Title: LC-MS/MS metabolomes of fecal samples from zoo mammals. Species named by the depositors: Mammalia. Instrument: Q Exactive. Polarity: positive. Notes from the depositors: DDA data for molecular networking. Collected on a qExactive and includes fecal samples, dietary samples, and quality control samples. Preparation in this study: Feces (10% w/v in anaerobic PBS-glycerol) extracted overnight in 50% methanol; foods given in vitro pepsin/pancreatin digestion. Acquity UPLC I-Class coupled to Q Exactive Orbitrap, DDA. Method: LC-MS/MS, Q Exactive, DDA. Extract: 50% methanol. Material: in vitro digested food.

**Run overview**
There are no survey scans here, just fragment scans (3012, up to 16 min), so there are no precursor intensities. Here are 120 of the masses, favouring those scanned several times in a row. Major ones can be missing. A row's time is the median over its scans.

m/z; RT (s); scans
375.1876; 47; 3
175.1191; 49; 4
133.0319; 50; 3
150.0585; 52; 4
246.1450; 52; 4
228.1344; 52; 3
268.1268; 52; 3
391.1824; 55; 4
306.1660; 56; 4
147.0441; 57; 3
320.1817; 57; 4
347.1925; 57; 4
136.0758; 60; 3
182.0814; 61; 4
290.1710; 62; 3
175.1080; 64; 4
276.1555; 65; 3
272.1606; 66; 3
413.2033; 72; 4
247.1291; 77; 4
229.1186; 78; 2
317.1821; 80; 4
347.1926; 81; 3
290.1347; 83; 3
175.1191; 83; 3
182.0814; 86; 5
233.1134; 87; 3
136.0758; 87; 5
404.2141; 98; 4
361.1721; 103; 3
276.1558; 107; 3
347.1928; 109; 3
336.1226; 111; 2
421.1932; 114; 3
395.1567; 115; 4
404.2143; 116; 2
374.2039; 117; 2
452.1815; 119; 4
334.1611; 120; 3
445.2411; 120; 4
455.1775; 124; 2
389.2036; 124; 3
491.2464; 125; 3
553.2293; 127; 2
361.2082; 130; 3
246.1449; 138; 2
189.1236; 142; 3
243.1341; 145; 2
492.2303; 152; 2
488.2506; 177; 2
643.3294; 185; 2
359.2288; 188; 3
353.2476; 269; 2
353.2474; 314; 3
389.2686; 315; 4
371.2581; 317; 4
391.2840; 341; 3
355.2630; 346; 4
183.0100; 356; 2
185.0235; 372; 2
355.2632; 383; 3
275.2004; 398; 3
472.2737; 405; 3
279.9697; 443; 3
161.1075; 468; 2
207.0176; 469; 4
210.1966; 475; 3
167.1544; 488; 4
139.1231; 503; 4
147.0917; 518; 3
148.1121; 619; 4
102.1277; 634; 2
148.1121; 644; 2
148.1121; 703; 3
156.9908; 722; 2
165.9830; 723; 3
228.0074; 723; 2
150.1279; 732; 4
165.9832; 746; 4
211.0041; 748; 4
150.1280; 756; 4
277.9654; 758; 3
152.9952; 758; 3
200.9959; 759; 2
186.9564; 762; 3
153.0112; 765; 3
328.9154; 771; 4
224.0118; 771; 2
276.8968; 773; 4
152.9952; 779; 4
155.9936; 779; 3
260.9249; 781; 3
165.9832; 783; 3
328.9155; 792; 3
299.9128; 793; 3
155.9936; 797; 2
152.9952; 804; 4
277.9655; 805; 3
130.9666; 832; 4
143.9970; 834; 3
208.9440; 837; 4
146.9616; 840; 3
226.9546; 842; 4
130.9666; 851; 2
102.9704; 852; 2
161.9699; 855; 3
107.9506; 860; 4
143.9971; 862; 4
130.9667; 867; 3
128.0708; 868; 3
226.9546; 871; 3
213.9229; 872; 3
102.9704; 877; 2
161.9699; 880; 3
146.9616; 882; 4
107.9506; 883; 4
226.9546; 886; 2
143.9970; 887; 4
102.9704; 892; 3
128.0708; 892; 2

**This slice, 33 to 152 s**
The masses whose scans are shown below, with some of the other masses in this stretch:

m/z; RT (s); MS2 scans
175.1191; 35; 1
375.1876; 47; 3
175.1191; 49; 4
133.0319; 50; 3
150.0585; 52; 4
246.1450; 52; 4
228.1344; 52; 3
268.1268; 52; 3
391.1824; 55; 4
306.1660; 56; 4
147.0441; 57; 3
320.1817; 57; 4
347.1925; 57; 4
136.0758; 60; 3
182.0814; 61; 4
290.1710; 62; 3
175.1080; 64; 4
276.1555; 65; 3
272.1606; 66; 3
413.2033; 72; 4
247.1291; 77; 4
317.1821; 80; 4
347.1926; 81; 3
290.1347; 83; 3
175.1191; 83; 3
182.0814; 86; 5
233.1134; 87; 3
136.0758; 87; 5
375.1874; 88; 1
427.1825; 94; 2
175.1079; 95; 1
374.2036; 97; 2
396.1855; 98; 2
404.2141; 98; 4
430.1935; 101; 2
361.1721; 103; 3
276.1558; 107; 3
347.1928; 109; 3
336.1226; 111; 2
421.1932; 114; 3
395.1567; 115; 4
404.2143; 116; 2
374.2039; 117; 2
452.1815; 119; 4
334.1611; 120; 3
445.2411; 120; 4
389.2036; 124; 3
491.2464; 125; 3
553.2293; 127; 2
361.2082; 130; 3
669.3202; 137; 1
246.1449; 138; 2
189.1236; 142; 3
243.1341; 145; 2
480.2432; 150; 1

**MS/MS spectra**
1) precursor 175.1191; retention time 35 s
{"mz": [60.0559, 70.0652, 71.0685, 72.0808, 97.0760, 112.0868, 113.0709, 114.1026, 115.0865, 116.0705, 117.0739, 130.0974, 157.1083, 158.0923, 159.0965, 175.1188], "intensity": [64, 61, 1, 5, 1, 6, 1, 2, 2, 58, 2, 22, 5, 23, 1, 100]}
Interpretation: Arginine, C6H14N4O2, [M+H]+, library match (level 2). SMILES N=C(N)NCCCC(N)C(=O)O.
Fragment ions: 70.0652 C4H8N+ | 72.0808 C4H10N+ | 112.0868 C5H10N3+ | 113.0709 C5H9N2O+ | 114.1026 C5H12N3+ | 115.0865 C5H11N2O+ | 116.0705 C5H10NO2+ | 130.0974 C5H12N3O+ | 157.1083 C6H13N4O+ | 158.0923 C6H12N3O2+ | 175.1188 precursor

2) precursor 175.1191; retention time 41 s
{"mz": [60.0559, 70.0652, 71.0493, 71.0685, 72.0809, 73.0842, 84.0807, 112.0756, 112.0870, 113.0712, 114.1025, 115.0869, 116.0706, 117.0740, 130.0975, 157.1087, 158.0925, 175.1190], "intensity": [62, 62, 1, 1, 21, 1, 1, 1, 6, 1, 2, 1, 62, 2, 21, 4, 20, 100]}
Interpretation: Level 2: Arginine | C6H14N4O2 | [M+H]+ | N=C(N)NCCCC(N)C(=O)O. (Organic acids and derivatives / Carboxylic acids and derivatives).
Fragment ions: 70.0652 C4H8N+ | 72.0809 C4H10N+ | 112.0870 C5H10N3+ | 113.0712 C5H9N2O+ | 114.1025 C5H12N3+ | 115.0869 C5H11N2O+ | 116.0706 C5H10NO2+ | 130.0975 C5H12N3O+ | 157.1087 C6H13N4O+ | 158.0925 C6H12N3O2+ | 175.1190 precursor

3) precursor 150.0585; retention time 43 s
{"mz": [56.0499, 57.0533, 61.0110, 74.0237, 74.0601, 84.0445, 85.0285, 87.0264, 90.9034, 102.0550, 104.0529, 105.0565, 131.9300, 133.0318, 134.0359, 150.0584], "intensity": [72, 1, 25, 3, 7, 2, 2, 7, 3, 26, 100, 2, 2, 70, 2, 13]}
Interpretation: Putatively Methionine (C5H11NO2S, [M+H]+): CSCCC(N)C(=O)O.
Fragment ions: 56.0499 C3H6N+ | 61.0110 C2H5S+ | 74.0237 C2H4NO2+ | 74.0601 C3H8NO+ | 84.0445 C4H6NO+ | 85.0285 C4H5O2+ | 87.0264 C4H7S+ | 102.0550 C4H8NO2+ | 104.0529 C4H10NS+ | 133.0318 C5H9O2S+ | 150.0584 precursor

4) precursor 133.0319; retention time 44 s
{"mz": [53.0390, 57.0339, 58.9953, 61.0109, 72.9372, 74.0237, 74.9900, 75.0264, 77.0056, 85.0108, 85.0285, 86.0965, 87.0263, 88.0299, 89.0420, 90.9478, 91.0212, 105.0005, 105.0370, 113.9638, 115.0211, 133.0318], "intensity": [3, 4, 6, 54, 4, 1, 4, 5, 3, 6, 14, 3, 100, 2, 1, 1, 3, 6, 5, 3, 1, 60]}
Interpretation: Comes out with scan 3, and the two masses fit one molecule, C5H11NO2S, as [M+H]+ there and [M+H-NH3]+ here. The ion is then C5H9O2S+.
Fragment ions: 57.0339 C3H5O+ | 58.9953 C2H3S+ | 61.0109 C2H5S+ | 75.0264 C3H7S+ | 85.0108 C4H5S+ | 85.0285 C4H5O2+ | 87.0263 C4H7S+ | 105.0005 C3H5O2S+ | 105.0370 C4H9OS+ | 133.0318 precursor

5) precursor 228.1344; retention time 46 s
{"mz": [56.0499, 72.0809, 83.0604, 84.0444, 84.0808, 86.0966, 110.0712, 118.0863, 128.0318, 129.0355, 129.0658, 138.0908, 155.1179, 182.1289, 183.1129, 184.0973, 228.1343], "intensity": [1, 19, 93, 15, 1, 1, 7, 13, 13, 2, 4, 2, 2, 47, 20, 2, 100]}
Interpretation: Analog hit: Pyroglutamylvaline | CC(C)C(NC(=O)C1CCC(=O)N1)C(=O)O | [M+H]+ | delta -0.9840 | +HN -O. So [M+H]+ of C10H17N3O3. Treat the relationship as a lead only.
Fragment ions: 56.0499 C3H6N+ | 72.0809 C4H10N+ | 83.0604 C4H7N2+ | 84.0444 C4H6NO+ | 86.0966 C5H12N+ | 118.0863 C5H12NO2+ | 129.0658 C5H9N2O2+ | 138.0908 C8H12NO+ | 155.1179 C8H15N2O+ | 182.1289 C9H16N3O+ | 183.1129 C9H15N2O2+ | 228.1343 precursor

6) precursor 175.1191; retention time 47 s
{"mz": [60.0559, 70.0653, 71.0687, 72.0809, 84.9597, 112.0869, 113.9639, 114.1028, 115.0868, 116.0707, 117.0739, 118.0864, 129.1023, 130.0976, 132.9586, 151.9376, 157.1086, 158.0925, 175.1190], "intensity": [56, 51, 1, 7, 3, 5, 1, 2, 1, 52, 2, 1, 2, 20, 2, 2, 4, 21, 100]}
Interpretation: Neutral formula C6H14N4O2 ([M+H]+); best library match Arginine, SMILES N=C(N)NCCCC(N)C(=O)O. (Organic acids and derivatives / Carboxylic acids and derivatives).
Fragment ions: 70.0653 C4H8N+ | 72.0809 C4H10N+ | 112.0869 C5H10N3+ | 114.1028 C5H12N3+ | 115.0868 C5H11N2O+ | 116.0707 C5H10NO2+ | 130.0976 C5H12N3O+ | 157.1086 C6H13N4O+ | 158.0925 C6H12N3O2+ | 175.1190 precursor

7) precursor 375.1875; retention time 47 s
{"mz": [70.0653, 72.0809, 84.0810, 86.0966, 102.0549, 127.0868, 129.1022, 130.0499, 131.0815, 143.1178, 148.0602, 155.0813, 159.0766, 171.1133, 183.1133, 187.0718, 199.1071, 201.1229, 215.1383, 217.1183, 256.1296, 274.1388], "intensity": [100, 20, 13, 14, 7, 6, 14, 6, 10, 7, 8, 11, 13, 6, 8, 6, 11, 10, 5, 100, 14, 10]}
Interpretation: Likely formula C15H26N4O7 ([M+H]+, ion C15H27N4O7+). (p = 0.99). Likely class: Polypeptides.
Fragment ions: 70.0653 C4H8N+ | 72.0809 C4H10N+ | 84.0810 C5H10N+ | 86.0966 C5H12N+ | 102.0549 C4H8NO2+ | 127.0868 C6H11N2O+ | 129.1022 C6H13N2O+ | 130.0499 C5H8NO3+ | 131.0815 C5H11N2O2+ | 143.1178 C7H15N2O+ | 148.0602 C5H10NO4+ | 155.0813 C7H11N2O2+ | 159.0766 C6H11N2O3+ | 171.1133 C8H15N2O2+ | 183.1133 C9H15N2O2+ | 187.0718 C7H11N2O4+ | 199.1071 C9H15N2O3+ | 201.1229 C9H17N2O3+ | 215.1383 C10H19N2O3+ | 217.1183 C9H17N2O4+ | 256.1296 C11H18N3O4+

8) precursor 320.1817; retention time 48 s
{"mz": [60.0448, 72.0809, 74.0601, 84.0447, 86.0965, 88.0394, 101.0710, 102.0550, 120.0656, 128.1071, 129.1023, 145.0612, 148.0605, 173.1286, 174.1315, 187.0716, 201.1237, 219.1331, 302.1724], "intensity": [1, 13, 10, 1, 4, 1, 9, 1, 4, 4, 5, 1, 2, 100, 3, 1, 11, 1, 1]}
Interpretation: Likely formula C13H25N3O6 ([M+H]+, ion C13H26N3O6+). (p = 1.00). Likely class: Polypeptides.
Possible structures for C13H25N3O6 [M+H]+ (probability): Thr-Val-Thr, CC(C)C(NC(=O)C(N)C(C)O)C(=O)NC(C(=O)O)C(C)O (46%) | none of these (54%)
Fragment ions: 72.0809 C4H10N+ | 74.0601 C3H8NO+ | 101.0710 C4H9N2O+ | 129.1023 C6H13N2O+ | 173.1286 C8H17N2O2+ | 201.1237 C9H17N2O3+

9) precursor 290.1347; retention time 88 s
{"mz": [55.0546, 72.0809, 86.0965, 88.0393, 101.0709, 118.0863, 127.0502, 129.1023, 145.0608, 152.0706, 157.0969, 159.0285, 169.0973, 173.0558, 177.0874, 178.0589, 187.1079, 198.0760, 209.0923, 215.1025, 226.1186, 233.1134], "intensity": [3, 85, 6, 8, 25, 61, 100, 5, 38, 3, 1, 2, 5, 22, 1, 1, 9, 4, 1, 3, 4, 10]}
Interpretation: Likely formula C11H19N3O6 ([M+H]+, ion C11H20N3O6+). (p = 1.00).
Possible structures for C11H19N3O6 [M+H]+ (probability): Gly-Asp-Val, CC(C)C(NC(=O)C(CC(=O)O)NC(=O)CN)C(=O)O (47%) | none of these (53%)
Fragment ions: 72.0809 C4H10N+ | 86.0965 C5H12N+ | 88.0393 C3H6NO2+ | 101.0709 C4H9N2O+ | 118.0863 C5H12NO2+ | 127.0502 C5H7N2O2+ | 129.1023 C6H13N2O+ | 145.0608 C5H9N2O3+ | 169.0973 C8H13N2O2+ | 173.0558 C6H9N2O4+ | 187.1079 C8H15N2O3+ | 226.1186 C10H16N3O3+ | 233.1134 C9H17N2O5+

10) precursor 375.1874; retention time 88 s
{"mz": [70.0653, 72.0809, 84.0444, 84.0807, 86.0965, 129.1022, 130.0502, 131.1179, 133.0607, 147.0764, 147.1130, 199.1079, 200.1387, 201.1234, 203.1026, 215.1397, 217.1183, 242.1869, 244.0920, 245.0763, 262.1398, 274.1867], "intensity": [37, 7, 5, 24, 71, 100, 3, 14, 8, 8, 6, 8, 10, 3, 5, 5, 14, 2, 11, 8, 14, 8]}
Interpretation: Likely formula C15H26N4O7 ([M+H]+, ion C15H27N4O7+). (p = 0.96). Likely class: Polypeptides.
Fragment ions: 70.0653 C4H8N+ | 72.0809 C4H10N+ | 84.0444 C4H6NO+ | 84.0807 C5H10N+ | 86.0965 C5H12N+ | 129.1022 C6H13N2O+ | 131.1179 C6H15N2O+ | 133.0607 C4H9N2O3+ | 147.0764 C5H11N2O3+ | 147.1130 C6H15N2O2+ | 199.1079 C9H15N2O3+ | 200.1387 C9H18N3O2+ | 203.1026 C8H15N2O4+ | 215.1397 C10H19N2O3+ | 217.1183 C9H17N2O4+ | 244.0920 C9H14N3O5+ | 245.0763 C9H13N2O6+ | 262.1398 C10H20N3O5+

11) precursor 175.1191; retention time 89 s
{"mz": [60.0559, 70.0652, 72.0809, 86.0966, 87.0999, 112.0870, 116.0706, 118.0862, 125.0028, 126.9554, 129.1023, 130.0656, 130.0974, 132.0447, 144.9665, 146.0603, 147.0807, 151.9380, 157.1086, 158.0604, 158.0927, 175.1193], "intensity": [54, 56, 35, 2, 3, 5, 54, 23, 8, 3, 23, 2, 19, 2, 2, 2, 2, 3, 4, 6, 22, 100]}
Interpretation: [M+H]+ of C6H14N4O2. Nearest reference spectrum Arginine, N=C(N)NCCCC(N)C(=O)O; the fit is partial, so an isomer is as likely.
Fragment ions: 70.0652 C4H8N+ | 72.0809 C4H10N+ | 112.0870 C5H10N3+ | 116.0706 C5H10NO2+ | 130.0974 C5H12N3O+ | 157.1086 C6H13N4O+ | 158.0927 C6H12N3O2+ | 175.1193 precursor

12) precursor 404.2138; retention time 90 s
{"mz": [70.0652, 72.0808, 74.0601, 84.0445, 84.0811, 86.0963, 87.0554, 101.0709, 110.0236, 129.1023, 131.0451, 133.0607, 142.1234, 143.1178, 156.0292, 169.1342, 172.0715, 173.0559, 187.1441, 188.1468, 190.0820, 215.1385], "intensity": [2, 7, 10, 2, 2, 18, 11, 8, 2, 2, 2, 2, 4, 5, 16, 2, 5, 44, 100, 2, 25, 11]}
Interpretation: Likely formula C16H29N5O7 ([M+H]+, ion C16H30N5O7+). (p = 1.00). Likely class: Polypeptides.
Possible structures for C16H29N5O7 [M+H]+ (probability): CC(C)CC(NC(=O)C(N)C(C)O)C(=O)NC(CC(N)=O)C(=O)NCC(=O)O (in silico) (8%) | CCC(C)C(NC(=O)C(N)C(C)O)C(=O)NC(CC(N)=O)C(=O)NCC(=O)O (in silico) (4%) | none of these (88%)
Fragment ions: 72.0808 C4H10N+ | 74.0601 C3H8NO+ | 86.0963 C5H12N+ | 87.0554 C3H7N2O+ | 101.0709 C4H9N2O+ | 143.1178 C7H15N2O+ | 156.0292 C6H6NO4+ | 172.0715 C6H10N3O3+ | 173.0559 C6H9N2O4+ | 187.1441 C9H19N2O2+ | 190.0820 C6H12N3O4+ | 215.1385 C10H19N2O3+

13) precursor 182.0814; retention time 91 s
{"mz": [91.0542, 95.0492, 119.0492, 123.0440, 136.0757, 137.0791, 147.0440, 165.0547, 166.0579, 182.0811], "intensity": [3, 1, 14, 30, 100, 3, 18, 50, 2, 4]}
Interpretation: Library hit: Tyrosine; C9H11NO3; [M+H]+; NC(Cc1ccc(O)cc1)C(=O)O. Belongs to Organic acids and derivatives / Carboxylic acids and derivatives.
Fragment ions: 91.0542 C7H7+ | 95.0492 C6H7O+ | 119.0492 C8H7O+ | 123.0440 C7H7O2+ | 136.0757 C8H10NO+ | 147.0440 C9H7O2+ | 165.0547 C9H9O3+ | 182.0811 precursor

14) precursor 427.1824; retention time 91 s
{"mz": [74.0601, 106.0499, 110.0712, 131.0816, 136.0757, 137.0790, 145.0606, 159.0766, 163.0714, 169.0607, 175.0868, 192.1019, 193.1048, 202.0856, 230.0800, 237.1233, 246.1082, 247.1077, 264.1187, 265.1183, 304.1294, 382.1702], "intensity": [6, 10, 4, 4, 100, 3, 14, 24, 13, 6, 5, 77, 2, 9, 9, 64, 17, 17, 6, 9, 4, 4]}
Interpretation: Likely formula C18H26N4O8 ([M+H]+, ion C18H27N4O8+). (p = 1.00). Likely class: Polypeptides.
Possible structures for C18H26N4O8 [M+H]+ (probability): CC(O)C(NC(=O)C(N)Cc1ccc(O)cc1)C(=O)NCC(=O)NC(CO)C(=O)O (in silico) (21%) | none of these (79%)
Fragment ions: 74.0601 C3H8NO+ | 106.0499 C3H8NO3+ | 131.0816 C5H11N2O2+ | 136.0757 C8H10NO+ | 145.0606 C5H9N2O3+ | 159.0766 C6H11N2O3+ | 163.0714 C5H11N2O4+ | 169.0607 C7H9N2O3+ | 175.0868 C10H11N2O+ | 192.1019 C11H14NO2+ | 202.0856 C12H12NO2+ | 237.1233 C12H17N2O3+ | 246.1082 C9H16N3O5+ | 247.1077 C13H15N2O3+ | 264.1187 C9H18N3O6+ | 265.1183 C13H17N2O4+ | 304.1294 C15H18N3O4+

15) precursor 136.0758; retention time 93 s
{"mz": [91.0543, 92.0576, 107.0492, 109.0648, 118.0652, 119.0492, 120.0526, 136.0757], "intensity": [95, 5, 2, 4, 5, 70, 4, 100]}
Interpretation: Ion formula C8H10NO+; adduct and structure open. Possibly formed in the source. (p = 1.00).
Fragment ions: 91.0543 C7H7+ | 118.0652 C8H8N+ | 119.0492 C8H7O+ | 136.0757 precursor

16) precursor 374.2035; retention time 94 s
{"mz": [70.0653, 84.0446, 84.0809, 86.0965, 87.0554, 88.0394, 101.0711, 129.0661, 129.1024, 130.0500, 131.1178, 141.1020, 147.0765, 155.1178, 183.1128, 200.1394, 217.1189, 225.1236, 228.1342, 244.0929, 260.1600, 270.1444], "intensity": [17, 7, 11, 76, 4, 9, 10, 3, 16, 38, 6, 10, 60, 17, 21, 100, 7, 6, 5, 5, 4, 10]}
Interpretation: Likely formula C15H27N5O6 ([M+H]+, ion C15H28N5O6+). (p = 1.00).
Possible structures for C15H27N5O6 [M+H]+ (probability): Asn-Leu-Gln, CC(C)CC(NC(=O)C(N)CC(N)=O)C(=O)NC(CCC(N)=O)C(=O)O (5%) | Asn-Ile-Gln, CCC(C)C(NC(=O)C(N)CC(N)=O)C(=O)NC(CCC(N)=O)C(=O)O (5%) | none of these (90%)
Fragment ions: 70.0653 C4H8N+ | 84.0446 C4H6NO+ | 84.0809 C5H10N+ | 86.0965 C5H12N+ | 88.0394 C3H6NO2+ | 101.0711 C4H9N2O+ | 129.1024 C6H13N2O+ | 130.0500 C5H8NO3+ | 131.1178 C6H15N2O+ | 141.1020 C7H13N2O+ | 147.0765 C5H11N2O3+ | 155.1178 C8H15N2O+ | 183.1128 C9H15N2O2+ | 200.1394 C9H18N3O2+ | 217.1189 C9H17N2O4+ | 225.1236 C11H17N2O3+ | 228.1342 C10H18N3O3+ | 244.0929 C9H14N3O5+ | 270.1444 C12H20N3O4+

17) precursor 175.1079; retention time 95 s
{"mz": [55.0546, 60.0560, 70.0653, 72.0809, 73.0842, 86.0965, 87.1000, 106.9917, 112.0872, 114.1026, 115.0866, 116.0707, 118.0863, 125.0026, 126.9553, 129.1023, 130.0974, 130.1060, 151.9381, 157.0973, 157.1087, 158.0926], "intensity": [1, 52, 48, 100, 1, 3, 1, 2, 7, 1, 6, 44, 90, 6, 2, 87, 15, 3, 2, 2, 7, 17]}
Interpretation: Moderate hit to Gly-Val, CC(C)C(NC(=O)CN)C(=O)O; C7H14N2O3 as [M+H]+. The formula is firmer than the structure.
Fragment ions: 55.0546 C4H7+ | 70.0653 C4H8N+ | 72.0809 C4H10N+ | 86.0965 C5H12N+ | 115.0866 C5H11N2O+ | 116.0707 C5H10NO2+ | 118.0863 C5H12NO2+ | 129.1023 C6H13N2O+ | 157.0973 C7H13N2O2+

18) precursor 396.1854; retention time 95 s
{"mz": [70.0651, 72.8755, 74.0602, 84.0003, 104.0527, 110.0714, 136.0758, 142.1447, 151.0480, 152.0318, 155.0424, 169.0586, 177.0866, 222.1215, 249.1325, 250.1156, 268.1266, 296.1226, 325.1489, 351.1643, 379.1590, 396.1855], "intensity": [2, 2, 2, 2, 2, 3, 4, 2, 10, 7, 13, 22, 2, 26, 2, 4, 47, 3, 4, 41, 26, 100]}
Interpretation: Elutes with scan 16, and the two masses fit one molecule, C15H27N5O6, as [M+H]+ there and [M+Na]+ here. The ion is then C15H27N5NaO6+.
Fragment ions: 70.0651 C4H8N+ | 110.0714 C5H8N3+ | 136.0758 C8H10NO+ | 151.0480 C5H8N2NaO2+ | 152.0318 C5H7NNaO3+ | 155.0424 C4H8N2NaO3+ | 169.0586 C5H10N2NaO3+ | 222.1215 C9H17N3NaO2+ | 268.1266 C10H19N3NaO4+ | 296.1226 C11H19N3NaO5+ | 325.1489 C12H22N4NaO5+ | 351.1643 C14H24N4NaO5+ | 379.1590 C15H24N4NaO6+ | 396.1855 precursor

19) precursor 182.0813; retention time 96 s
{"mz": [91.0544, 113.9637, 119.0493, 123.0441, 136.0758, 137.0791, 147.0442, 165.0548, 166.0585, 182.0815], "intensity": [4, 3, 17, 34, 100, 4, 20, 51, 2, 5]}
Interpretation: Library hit: Tyrosine; C9H11NO3; [M+H]+; NC(Cc1ccc(O)cc1)C(=O)O.
Fragment ions: 91.0544 C7H7+ | 119.0493 C8H7O+ | 123.0441 C7H7O2+ | 136.0758 C8H10NO+ | 147.0442 C9H7O2+ | 165.0548 C9H9O3+ | 182.0815 precursor

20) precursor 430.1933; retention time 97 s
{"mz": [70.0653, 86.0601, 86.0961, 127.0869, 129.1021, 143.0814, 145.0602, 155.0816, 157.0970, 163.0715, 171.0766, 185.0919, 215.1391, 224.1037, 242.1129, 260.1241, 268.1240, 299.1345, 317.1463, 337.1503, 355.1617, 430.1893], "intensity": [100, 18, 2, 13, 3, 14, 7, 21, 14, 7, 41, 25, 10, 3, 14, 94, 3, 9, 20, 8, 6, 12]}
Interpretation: Likely formula C17H27N5O8 ([M+H]+, ion C17H28N5O8+). (p = 1.00).
Fragment ions: 70.0653 C4H8N+ | 86.0601 C4H8NO+ | 127.0869 C6H11N2O+ | 143.0814 C6H11N2O2+ | 145.0602 C5H9N2O3+ | 155.0816 C7H11N2O2+ | 157.0970 C7H13N2O2+ | 163.0715 C5H11N2O4+ | 171.0766 C7H11N2O3+ | 185.0919 C8H13N2O3+ | 215.1391 C10H19N2O3+ | 242.1129 C10H16N3O4+ | 260.1241 C10H18N3O5+ | 299.1345 C12H19N4O5+ | 317.1463 C12H21N4O6+ | 337.1503 C15H21N4O5+ | 355.1617 C15H23N4O6+ | 430.1893 precursor

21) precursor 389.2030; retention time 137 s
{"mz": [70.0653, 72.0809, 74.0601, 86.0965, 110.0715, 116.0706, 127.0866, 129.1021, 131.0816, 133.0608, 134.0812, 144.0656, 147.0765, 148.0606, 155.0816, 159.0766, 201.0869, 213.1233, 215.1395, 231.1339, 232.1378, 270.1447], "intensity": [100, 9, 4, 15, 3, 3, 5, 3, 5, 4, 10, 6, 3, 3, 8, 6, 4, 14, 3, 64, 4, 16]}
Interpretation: Likely formula C16H28N4O7 ([M+H]+, ion C16H29N4O7+). (p = 0.99). Likely class: Polypeptides.
Fragment ions: 70.0653 C4H8N+ | 72.0809 C4H10N+ | 74.0601 C3H8NO+ | 86.0965 C5H12N+ | 127.0866 C6H11N2O+ | 131.0816 C5H11N2O2+ | 134.0812 C5H12NO3+ | 144.0656 C6H10NO3+ | 155.0816 C7H11N2O2+ | 159.0766 C6H11N2O3+ | 213.1233 C10H17N2O3+ | 231.1339 C10H19N2O4+ | 270.1447 C12H20N3O4+

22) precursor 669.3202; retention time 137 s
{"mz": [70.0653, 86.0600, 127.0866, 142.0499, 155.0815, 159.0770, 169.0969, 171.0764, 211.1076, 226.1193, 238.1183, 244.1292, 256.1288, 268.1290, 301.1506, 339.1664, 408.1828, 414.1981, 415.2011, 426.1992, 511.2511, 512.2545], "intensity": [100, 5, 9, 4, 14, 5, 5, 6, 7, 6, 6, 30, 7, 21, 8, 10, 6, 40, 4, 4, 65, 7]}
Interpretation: Likely formula C28H44N8O11 ([M+H]+, ion C28H45N8O11+). (p = 0.98).
Fragment ions: 70.0653 C4H8N+ | 86.0600 C4H8NO+ | 127.0866 C6H11N2O+ | 142.0499 C6H8NO3+ | 155.0815 C7H11N2O2+ | 159.0770 C6H11N2O3+ | 169.0969 C8H13N2O2+ | 171.0764 C7H11N2O3+ | 211.1076 C10H15N2O3+ | 226.1193 C10H16N3O3+ | 238.1183 C11H16N3O3+ | 244.1292 C10H18N3O4+ | 256.1288 C11H18N3O4+ | 268.1290 C12H18N3O4+ | 301.1506 C12H21N4O5+ | 339.1664 C15H23N4O5+ | 408.1828 C13H26N7O8+ | 511.2511 C22H35N6O8+

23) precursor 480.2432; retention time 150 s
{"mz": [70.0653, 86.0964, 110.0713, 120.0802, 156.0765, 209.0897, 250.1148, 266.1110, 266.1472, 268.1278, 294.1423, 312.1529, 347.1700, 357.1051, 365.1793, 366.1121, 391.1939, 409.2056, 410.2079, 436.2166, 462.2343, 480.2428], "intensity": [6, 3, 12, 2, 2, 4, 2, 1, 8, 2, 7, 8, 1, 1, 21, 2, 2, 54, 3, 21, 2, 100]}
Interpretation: Likely formula C20H35N5O7 ([M+Na]+, ion C20H35N5NaO7+). (p = 0.99). Likely class: Polypeptides.
Fragment ions: 70.0653 C4H8N+ | 86.0964 C5H12N+ | 110.0713 C5H8N3+ | 156.0765 C6H10N3O2+ | 209.0897 C8H14N2NaO3+ | 266.1472 C11H21N3NaO3+ | 294.1423 C12H21N3NaO4+ | 312.1529 C12H23N3NaO5+ | 365.1793 C15H26N4NaO5+ | 409.2056 C17H30N4NaO6+ | 436.2166 C18H31N5NaO6+ | 480.2428 precursor

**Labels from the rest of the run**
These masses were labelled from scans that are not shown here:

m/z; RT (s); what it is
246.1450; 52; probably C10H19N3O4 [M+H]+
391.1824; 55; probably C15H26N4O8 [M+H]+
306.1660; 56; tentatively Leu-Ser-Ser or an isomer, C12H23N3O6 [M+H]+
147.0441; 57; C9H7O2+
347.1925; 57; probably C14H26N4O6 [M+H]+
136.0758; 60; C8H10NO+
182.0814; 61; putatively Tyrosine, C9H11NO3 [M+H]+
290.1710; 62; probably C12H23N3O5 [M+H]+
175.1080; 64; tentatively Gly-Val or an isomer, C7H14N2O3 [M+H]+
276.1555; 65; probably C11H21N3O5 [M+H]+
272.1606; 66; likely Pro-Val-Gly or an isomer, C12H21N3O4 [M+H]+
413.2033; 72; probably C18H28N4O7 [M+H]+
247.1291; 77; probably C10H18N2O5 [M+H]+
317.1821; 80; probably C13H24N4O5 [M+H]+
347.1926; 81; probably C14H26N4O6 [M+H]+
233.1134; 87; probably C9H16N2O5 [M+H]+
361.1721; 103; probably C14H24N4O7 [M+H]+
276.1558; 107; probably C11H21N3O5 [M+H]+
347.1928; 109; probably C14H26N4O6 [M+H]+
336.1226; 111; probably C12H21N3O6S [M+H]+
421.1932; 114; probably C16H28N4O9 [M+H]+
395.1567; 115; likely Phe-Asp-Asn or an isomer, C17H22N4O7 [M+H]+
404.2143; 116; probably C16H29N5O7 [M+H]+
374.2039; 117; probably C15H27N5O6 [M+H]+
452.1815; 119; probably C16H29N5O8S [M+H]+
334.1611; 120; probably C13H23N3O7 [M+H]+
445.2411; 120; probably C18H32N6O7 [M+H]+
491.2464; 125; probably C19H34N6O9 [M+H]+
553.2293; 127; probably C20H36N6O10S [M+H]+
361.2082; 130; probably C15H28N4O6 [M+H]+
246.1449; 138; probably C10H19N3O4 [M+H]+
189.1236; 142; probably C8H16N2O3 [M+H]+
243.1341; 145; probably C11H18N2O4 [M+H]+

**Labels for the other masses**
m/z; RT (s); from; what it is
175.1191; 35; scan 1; putatively Arginine, C6H14N4O2 [M+H]+
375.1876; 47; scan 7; probably C15H26N4O7 [M+H]+
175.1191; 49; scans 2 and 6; putatively Arginine, C6H14N4O2 [M+H]+
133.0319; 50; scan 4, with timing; probably [M+H-NH3]+ of the molecule that gives 150.0585 (putatively Methionine)
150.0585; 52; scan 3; putatively Methionine, C5H11NO2S [M+H]+
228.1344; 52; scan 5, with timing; probably [M+H-H2O]+ of the molecule that gives 246.1450 (C10H19N3O4)
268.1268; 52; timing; probably [M+Na]+ of the molecule that gives 246.1450 (C10H19N3O4)
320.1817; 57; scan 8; probably C13H25N3O6 [M+H]+
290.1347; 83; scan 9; probably C11H19N3O6 [M+H]+
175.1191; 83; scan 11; tentatively Arginine or an isomer, C6H14N4O2 [M+H]+
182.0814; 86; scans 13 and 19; putatively Tyrosine, C9H11NO3 [M+H]+
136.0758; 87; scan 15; C8H10NO+
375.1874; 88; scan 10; probably C15H26N4O7 [M+H]+
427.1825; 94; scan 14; probably C18H26N4O8 [M+H]+
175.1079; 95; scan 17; tentatively Gly-Val or an isomer, C7H14N2O3 [M+H]+
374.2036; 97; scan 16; probably C15H27N5O6 [M+H]+
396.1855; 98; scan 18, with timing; probably [M+Na]+ of the molecule that gives 374.2036 (C15H27N5O6)
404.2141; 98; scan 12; probably C16H29N5O7 [M+H]+
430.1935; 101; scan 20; probably C17H27N5O8 [M+H]+
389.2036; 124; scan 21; probably C16H28N4O7 [M+H]+
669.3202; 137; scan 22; probably C28H44N8O11 [M+H]+
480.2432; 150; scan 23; probably C20H35N5O7 [M+Na]+

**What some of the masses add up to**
- At 52 s, 2 masses probably come from one molecule, putatively Methionine (C5H11NO2S): 150.0585 [M+H]+ and 133.0319 [M+H-NH3]+.
- At 52 s, 3 masses probably come from one molecule, C10H19N3O4: 246.1450 [M+H]+, 268.1268 [M+Na]+ and 228.1344 [M+H-H2O]+.
- At 97 s, 2 masses probably come from one molecule, C15H27N5O6: 374.2036 [M+H]+ and 396.1855 [M+Na]+.